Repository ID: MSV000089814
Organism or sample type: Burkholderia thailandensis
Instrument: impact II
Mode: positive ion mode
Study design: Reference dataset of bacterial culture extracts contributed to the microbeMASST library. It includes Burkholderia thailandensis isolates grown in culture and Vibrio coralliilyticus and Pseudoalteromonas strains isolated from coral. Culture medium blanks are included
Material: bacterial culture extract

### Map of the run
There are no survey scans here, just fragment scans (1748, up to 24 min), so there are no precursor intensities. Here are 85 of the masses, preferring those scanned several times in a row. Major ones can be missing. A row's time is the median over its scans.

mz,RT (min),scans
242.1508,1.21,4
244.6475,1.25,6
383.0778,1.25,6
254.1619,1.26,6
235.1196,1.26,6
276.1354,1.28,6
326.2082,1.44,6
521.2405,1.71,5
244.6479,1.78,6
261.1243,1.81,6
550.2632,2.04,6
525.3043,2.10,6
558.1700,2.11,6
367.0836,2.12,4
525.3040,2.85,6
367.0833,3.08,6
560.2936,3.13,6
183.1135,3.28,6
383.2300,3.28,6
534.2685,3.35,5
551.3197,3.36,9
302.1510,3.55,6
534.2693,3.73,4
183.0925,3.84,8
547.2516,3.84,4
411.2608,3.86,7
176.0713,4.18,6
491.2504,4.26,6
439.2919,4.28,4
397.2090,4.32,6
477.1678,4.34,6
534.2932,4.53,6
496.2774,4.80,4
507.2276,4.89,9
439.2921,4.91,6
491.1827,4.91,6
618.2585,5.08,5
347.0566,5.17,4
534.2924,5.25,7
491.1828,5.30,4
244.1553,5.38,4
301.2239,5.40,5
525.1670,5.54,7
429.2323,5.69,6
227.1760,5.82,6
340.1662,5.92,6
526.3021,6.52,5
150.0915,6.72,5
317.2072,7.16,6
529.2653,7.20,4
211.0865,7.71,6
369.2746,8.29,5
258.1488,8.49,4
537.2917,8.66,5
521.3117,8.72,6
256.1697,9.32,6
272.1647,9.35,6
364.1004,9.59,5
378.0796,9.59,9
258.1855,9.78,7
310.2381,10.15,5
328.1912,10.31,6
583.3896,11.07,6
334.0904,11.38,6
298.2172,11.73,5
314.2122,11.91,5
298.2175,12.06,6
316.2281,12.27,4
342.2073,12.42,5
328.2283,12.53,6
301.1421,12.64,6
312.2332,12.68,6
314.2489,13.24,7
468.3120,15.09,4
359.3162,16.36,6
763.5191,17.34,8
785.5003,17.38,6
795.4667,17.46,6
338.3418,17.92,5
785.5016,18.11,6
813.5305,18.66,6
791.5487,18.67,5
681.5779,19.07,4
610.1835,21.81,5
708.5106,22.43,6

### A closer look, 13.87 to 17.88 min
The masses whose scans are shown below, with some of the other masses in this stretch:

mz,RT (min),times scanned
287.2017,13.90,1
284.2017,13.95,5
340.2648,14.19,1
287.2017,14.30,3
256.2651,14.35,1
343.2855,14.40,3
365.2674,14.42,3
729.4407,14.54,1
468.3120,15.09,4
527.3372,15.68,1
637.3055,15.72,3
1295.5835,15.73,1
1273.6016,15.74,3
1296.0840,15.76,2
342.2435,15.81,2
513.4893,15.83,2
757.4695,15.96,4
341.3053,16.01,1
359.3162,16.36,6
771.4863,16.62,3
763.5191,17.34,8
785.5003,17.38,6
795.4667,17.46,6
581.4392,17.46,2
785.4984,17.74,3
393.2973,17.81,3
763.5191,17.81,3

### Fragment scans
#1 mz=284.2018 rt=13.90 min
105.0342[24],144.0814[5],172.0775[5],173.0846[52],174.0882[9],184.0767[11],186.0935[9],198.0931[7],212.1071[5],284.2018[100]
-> Tentatively 3-methyl-2-[(E)-non-2-enyl]-1H-quinolin-4-one, CCCCCCC=CCc1[nH]c2ccccc2c(=O)c1C (C19H25NO, [M+H]+). Likely class: Quinolines and derivatives.
Assigned peaks: 105.0342 C7H5O+ | 144.0814 C10H10N+ | 172.0775 C11H10NO+ | 184.0767 C12H10NO+ | 186.0935 C12H12NO+ (loss of C7H14) | 198.0931 C13H12NO+ (loss of C6H14) | 212.1071 C14H14NO+ (loss of C5H12) | 284.2018 precursor
Structure candidates for C19H25NO [M+H]+, most likely first: 0.52 3-methyl-2-[(E)-non-2-enyl]-1H-quinolin-4-one, CCCCCCC=CCc1[nH]c2ccccc2c(=O)c1C | 0.09 2-methyl-3-[(E)-non-1-enyl]-1H-quinolin-4-one, CCCCCCCC=Cc1c(C)[nH]c2ccccc2c1=O | 0.39 other

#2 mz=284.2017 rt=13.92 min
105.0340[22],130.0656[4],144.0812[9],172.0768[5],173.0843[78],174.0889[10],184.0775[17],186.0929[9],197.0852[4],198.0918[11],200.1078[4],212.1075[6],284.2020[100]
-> Tentatively 3-methyl-2-[(E)-non-2-enyl]-1H-quinolin-4-one, CCCCCCC=CCc1[nH]c2ccccc2c(=O)c1C (C19H25NO, [M+H]+). Likely class: Quinolines and derivatives.
Assigned peaks: 105.0340 C7H5O+ | 130.0656 C9H8N+ | 144.0812 C10H10N+ | 172.0768 C11H10NO+ | 184.0775 C12H10NO+ | 186.0929 C12H12NO+ (loss of C7H14) | 198.0918 C13H12NO+ (loss of C6H14) | 200.1078 C13H14NO+ (loss of C6H12) | 212.1075 C14H14NO+ (loss of C5H12) | 284.2020 precursor
Structure candidates for C19H25NO [M+H]+, most likely first: 0.61 3-methyl-2-[(E)-non-2-enyl]-1H-quinolin-4-one, CCCCCCC=CCc1[nH]c2ccccc2c(=O)c1C | 0.06 2-methyl-3-[(Z)-non-2-enyl]-1H-quinolin-4-one, CCCCCCC=CCc1c(C)[nH]c2ccccc2c1=O | 0.33 other

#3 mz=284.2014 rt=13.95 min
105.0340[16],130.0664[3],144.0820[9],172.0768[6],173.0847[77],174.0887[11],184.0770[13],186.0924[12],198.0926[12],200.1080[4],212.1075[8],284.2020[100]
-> Tentatively 3-methyl-2-[(E)-non-2-enyl]-1H-quinolin-4-one, CCCCCCC=CCc1[nH]c2ccccc2c(=O)c1C (C19H25NO, [M+H]+). Likely class: Quinolines and derivatives.
Assigned peaks: 105.0340 C7H5O+ | 130.0664 C9H8N+ | 144.0820 C10H10N+ | 172.0768 C11H10NO+ | 184.0770 C12H10NO+ | 186.0924 C12H12NO+ (loss of C7H14) | 198.0926 C13H12NO+ (loss of C6H14) | 200.1080 C13H14NO+ (loss of C6H12) | 212.1075 C14H14NO+ (loss of C5H12) | 284.2020 precursor
Structure candidates for C19H25NO [M+H]+, most likely first: 0.61 3-methyl-2-[(E)-non-2-enyl]-1H-quinolin-4-one, CCCCCCC=CCc1[nH]c2ccccc2c(=O)c1C | 0.06 2-methyl-3-[(Z)-non-2-enyl]-1H-quinolin-4-one, CCCCCCC=CCc1c(C)[nH]c2ccccc2c1=O | 0.33 other

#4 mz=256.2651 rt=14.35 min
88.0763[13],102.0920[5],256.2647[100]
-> C16H34NO+; most likely C16H33NO as [M+H]+. No structure assigned. A better scan would help confirm this.
Assigned peaks: 88.0763 C4H10NO+ | 102.0920 C5H12NO+ | 256.2647 precursor
Structure candidates for C16H33NO [M+H]+, most likely first: 0.28 Palmitamide, CCCCCCCCCCCCCCCC(N)=O | 0.10 N-tetradecylacetamide, CCCCCCCCCCCCCCNC(C)=O | 0.03 4-Dodecylmorpholine, CCCCCCCCCCCCN1CCOCC1 | 0.59 other

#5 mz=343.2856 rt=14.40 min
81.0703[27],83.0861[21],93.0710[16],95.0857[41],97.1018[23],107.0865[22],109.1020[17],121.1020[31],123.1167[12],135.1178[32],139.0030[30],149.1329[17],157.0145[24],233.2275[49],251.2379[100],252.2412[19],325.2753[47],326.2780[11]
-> [M+H]+ of MG 17:1, C20H38O4.
Assigned peaks: 81.0703 C6H9+ | 83.0861 C6H11+ | 93.0710 C7H9+ | 95.0857 C7H11+ | 97.1018 C7H13+ | 107.0865 C8H11+ | 109.1020 C8H13+ | 121.1020 C9H13+ | 123.1167 C9H15+ | 135.1178 C10H15+ | 149.1329 C11H17+ | 233.2275 C17H29+ | 251.2379 C17H31O+ (loss of C3H8O3) | 325.2753 C20H37O3+ (loss of H2O)

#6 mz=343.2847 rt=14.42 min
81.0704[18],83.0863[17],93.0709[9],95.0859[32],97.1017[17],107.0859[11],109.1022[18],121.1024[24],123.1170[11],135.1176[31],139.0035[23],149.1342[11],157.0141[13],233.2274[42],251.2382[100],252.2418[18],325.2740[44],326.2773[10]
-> [M+H]+ of MG 17:1, C20H38O4.
Assigned peaks: 81.0704 C6H9+ | 83.0863 C6H11+ | 93.0709 C7H9+ | 95.0859 C7H11+ | 97.1017 C7H13+ | 107.0859 C8H11+ | 109.1022 C8H13+ | 121.1024 C9H13+ | 123.1170 C9H15+ | 135.1176 C10H15+ | 149.1342 C11H17+ | 233.2274 C17H29+ | 251.2382 C17H31O+ (loss of C3H8O3) | 325.2740 C20H37O3+ (loss of H2O)

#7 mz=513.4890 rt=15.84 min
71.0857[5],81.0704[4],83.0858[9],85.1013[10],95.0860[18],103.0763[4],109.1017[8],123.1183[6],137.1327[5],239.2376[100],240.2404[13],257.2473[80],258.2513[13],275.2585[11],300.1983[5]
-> Ion formula C32H65O4+; adduct and structure open. Likely class: Fatty Acyls.
Assigned peaks: 71.0857 C5H11+ | 81.0704 C6H9+ | 83.0858 C6H11+ | 85.1013 C6H13+ | 95.0860 C7H11+ | 103.0763 C5H11O2+ | 109.1017 C8H13+ | 123.1183 C9H15+ | 137.1327 C10H17+ | 239.2376 C16H31O+ | 257.2473 C16H33O2+ | 275.2585 C16H35O3+

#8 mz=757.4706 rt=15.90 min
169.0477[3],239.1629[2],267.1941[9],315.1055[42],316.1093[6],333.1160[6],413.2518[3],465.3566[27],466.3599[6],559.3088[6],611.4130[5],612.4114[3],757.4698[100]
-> C38H70NaO13+; most likely C38H70O13 as [M+Na]+. No structure assigned. Likely class: Fatty Acyls.
Assigned peaks: 169.0477 C6H10NaO4+ | 239.1629 C12H24NaO3+ | 267.1941 C14H28NaO3+ | 315.1055 C12H20NaO8+ | 559.3088 C26H48NaO11+ | 611.4130 C32H60NaO9+ | 757.4698 precursor
Structure candidates for C38H70O13 [M+Na]+, most likely first: 0.21 CCCCCCCCCCCC(CC(=O)OC(CCCCCCCCC)CC(=O)O)OC1OC(C)C(O)C(O)C1OC1OC(C)C(O)C(O)C1O (in silico) | 0.79 other

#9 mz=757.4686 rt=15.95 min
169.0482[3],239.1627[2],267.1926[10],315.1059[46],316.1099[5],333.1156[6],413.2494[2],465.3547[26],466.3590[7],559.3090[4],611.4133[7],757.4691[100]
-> C38H70NaO13+; most likely C38H70O13 as [M+Na]+. No structure assigned. Likely class: Fatty Acyls.
Assigned peaks: 169.0482 C6H10NaO4+ | 239.1627 C12H24NaO3+ | 267.1926 C14H28NaO3+ | 315.1059 C12H20NaO8+ | 465.3547 C26H50NaO5+ | 611.4133 C32H60NaO9+ | 757.4691 precursor
Structure candidates for C38H70O13 [M+Na]+, most likely first: 0.21 CCCCCCCCCCCC(CC(=O)OC(CCCCCCCCC)CC(=O)O)OC1OC(C)C(O)C(O)C1OC1OC(C)C(O)C(O)C1O (in silico) | 0.79 other

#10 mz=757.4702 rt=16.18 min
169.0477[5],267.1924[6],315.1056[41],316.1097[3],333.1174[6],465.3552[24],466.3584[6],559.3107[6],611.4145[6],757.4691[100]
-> C38H70NaO13+; most likely C38H70O13 as [M+Na]+. No structure assigned. Likely class: Fatty Acyls.
Assigned peaks: 169.0477 C6H10NaO4+ | 267.1924 C14H28NaO3+ | 315.1056 C12H20NaO8+ | 465.3552 C26H50NaO5+ | 611.4145 C32H60NaO9+ | 757.4691 precursor
Structure candidates for C38H70O13 [M+Na]+, most likely first: 0.21 CCCCCCCCCCCC(CC(=O)OC(CCCCCCCCC)CC(=O)O)OC1OC(C)C(O)C(O)C1OC1OC(C)C(O)C(O)C1O (in silico) | 0.79 other

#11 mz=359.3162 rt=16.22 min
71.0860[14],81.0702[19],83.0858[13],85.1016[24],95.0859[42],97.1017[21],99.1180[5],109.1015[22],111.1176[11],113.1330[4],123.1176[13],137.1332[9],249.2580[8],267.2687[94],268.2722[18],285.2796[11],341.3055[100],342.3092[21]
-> [M+H]+ of C21H42O4. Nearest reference: MG 18:0; the fit is partial. The spectrum gives chain length, not branching or attachment site.
Assigned peaks: 71.0860 C5H11+ | 81.0702 C6H9+ | 83.0858 C6H11+ | 85.1016 C6H13+ | 95.0859 C7H11+ | 97.1017 C7H13+ | 99.1180 C7H15+ | 109.1015 C8H13+ | 111.1176 C8H15+ | 123.1176 C9H15+ | 137.1332 C10H17+ | 249.2580 C18H33+ | 267.2687 C18H35O+ (loss of C3H8O3) | 285.2796 C18H37O2+ (loss of C3H6O2) | 341.3055 C21H41O3+ (loss of H2O)

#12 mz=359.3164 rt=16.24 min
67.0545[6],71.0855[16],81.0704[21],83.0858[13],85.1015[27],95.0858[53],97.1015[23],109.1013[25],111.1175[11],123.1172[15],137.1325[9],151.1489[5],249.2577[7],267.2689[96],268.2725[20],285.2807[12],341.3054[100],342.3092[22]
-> [M+H]+ of C21H42O4. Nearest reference: MG 18:0; the fit is partial. Branching and the place of the chain on the backbone are not determined. Class: monoacylglycerol.
Assigned peaks: 67.0545 C5H7+ | 71.0855 C5H11+ | 81.0704 C6H9+ | 83.0858 C6H11+ | 85.1015 C6H13+ | 95.0858 C7H11+ | 97.1015 C7H13+ | 109.1013 C8H13+ | 111.1175 C8H15+ | 123.1172 C9H15+ | 137.1325 C10H17+ | 151.1489 C11H19+ | 249.2577 C18H33+ | 267.2689 C18H35O+ (loss of C3H8O3) | 285.2807 C18H37O2+ (loss of C3H6O2) | 341.3054 C21H41O3+ (loss of H2O)

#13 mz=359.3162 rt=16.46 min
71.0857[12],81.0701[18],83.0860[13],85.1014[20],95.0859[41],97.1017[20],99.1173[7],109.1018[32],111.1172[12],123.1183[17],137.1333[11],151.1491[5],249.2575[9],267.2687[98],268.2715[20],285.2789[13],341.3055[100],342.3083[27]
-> C21H42O4, [M+H]+: MG 18:0 or an isomer (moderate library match). The spectrum gives chain length, not branching or attachment site.
Assigned peaks: 71.0857 C5H11+ | 81.0701 C6H9+ | 83.0860 C6H11+ | 85.1014 C6H13+ | 95.0859 C7H11+ | 97.1017 C7H13+ | 99.1173 C7H15+ | 109.1018 C8H13+ | 111.1172 C8H15+ | 123.1183 C9H15+ | 137.1333 C10H17+ | 151.1491 C11H19+ | 249.2575 C18H33+ | 267.2687 C18H35O+ (loss of C3H8O3) | 285.2789 C18H37O2+ (loss of C3H6O2) | 341.3055 C21H41O3+ (loss of H2O)

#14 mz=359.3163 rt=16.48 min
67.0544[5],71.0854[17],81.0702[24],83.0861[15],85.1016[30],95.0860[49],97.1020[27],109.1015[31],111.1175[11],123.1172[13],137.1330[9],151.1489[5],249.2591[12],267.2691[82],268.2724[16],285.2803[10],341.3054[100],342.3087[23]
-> Tentative: MG 18:0 (C21H42O4, [M+H]+). The spectrum gives chain length, not branching or attachment site. Compound class: monoacylglycerol.
Assigned peaks: 67.0544 C5H7+ | 71.0854 C5H11+ | 81.0702 C6H9+ | 83.0861 C6H11+ | 85.1016 C6H13+ | 95.0860 C7H11+ | 97.1020 C7H13+ | 109.1015 C8H13+ | 111.1175 C8H15+ | 123.1172 C9H15+ | 137.1330 C10H17+ | 151.1489 C11H19+ | 249.2591 C18H33+ | 267.2691 C18H35O+ (loss of C3H8O3) | 285.2803 C18H37O2+ (loss of C3H6O2) | 341.3054 C21H41O3+ (loss of H2O)

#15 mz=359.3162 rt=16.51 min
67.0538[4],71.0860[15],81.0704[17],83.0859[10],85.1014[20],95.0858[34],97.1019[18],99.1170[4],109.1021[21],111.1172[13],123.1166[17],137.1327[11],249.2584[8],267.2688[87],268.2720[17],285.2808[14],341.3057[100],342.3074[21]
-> Tentative: MG 18:0 (C21H42O4, [M+H]+). The spectrum gives chain length, not branching or attachment site. Class: monoacylglycerol.
Assigned peaks: 67.0538 C5H7+ | 71.0860 C5H11+ | 81.0704 C6H9+ | 83.0859 C6H11+ | 85.1014 C6H13+ | 95.0858 C7H11+ | 97.1019 C7H13+ | 99.1170 C7H15+ | 109.1021 C8H13+ | 111.1172 C8H15+ | 123.1166 C9H15+ | 137.1327 C10H17+ | 249.2584 C18H33+ | 267.2688 C18H35O+ (loss of C3H8O3) | 285.2808 C18H37O2+ (loss of C3H6O2) | 341.3057 C21H41O3+ (loss of H2O)

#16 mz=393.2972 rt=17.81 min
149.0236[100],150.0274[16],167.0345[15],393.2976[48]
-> Ion formula C24H41O4+; adduct and structure open. Possibly formed in the source.
Assigned peaks: 149.0236 C8H5O3+ | 167.0345 C8H7O4+ | 393.2976 precursor

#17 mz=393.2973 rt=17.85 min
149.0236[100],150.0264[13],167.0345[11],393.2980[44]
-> Ion formula C24H41O4+; adduct and structure open. Possibly formed in the source.
Assigned peaks: 149.0236 C8H5O3+ | 167.0345 C8H7O4+ | 393.2980 precursor

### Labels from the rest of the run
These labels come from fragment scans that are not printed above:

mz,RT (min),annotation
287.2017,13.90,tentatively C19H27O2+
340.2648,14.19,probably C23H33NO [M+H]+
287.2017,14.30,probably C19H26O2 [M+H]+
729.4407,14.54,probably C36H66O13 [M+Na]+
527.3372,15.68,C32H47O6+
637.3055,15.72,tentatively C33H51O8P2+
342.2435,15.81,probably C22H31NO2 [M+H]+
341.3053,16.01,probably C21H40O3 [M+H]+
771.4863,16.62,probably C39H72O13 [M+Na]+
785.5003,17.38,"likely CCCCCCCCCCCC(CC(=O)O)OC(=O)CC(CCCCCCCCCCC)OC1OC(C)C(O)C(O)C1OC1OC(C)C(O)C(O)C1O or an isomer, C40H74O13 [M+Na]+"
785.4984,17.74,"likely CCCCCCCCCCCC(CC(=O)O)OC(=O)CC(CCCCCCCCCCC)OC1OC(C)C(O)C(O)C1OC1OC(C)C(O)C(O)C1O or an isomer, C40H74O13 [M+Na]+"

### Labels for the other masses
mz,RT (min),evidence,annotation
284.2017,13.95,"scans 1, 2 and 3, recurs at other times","tentatively 3-methyl-2-[(E)-non-2-enyl]-1H-quinolin-4-one, C19H25NO [M+H]+ (perhaps background, or a peak's tail)"
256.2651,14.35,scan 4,probably C16H33NO [M+H]+
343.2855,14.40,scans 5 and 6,"MG 17:1, C20H38O4 [M+H]+"
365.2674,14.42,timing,probably [M+Na]+ of the molecule that gives 343.2855 (MG 17:1)
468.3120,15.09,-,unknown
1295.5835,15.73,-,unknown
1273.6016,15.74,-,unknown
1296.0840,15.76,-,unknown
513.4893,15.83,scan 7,C32H65O4+
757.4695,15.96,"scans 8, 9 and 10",probably C38H70O13 [M+Na]+
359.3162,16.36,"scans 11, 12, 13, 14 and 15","tentatively MG 18:0 or an isomer, C21H42O4 [M+H]+"
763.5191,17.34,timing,probably [M+H]+ of the molecule that gives 785.5003 (C40H74O13)
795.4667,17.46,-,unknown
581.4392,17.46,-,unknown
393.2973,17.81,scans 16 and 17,probably C24H41O4+
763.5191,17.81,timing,probably [M+H]+ of the molecule that gives 785.4984 (C40H74O13)

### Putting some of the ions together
- At 14.40 min, 2 masses probably come from one molecule, MG 17:1 (C20H38O4): 343.2855 [M+H]+ and 365.2674 [M+Na]+.
- At 17.38 min, 2 masses probably come from one molecule, likely CCCCCCCCCCCC(CC(=O)O)OC(=O)CC(CCCCCCCCCCC)OC1OC(C)C(O)C(O)C1OC1OC(C)C(O)C(O)C1O or an isomer (C40H74O13): 785.5003 [M+Na]+ and 763.5191 [M+H]+.
- At 17.74 min, 2 masses probably come from one molecule, likely CCCCCCCCCCCC(CC(=O)O)OC(=O)CC(CCCCCCCCCCC)OC1OC(C)C(O)C(O)C1OC1OC(C)C(O)C(O)C1O or an isomer (C40H74O13): 785.4984 [M+Na]+ and 763.5191 [M+H]+.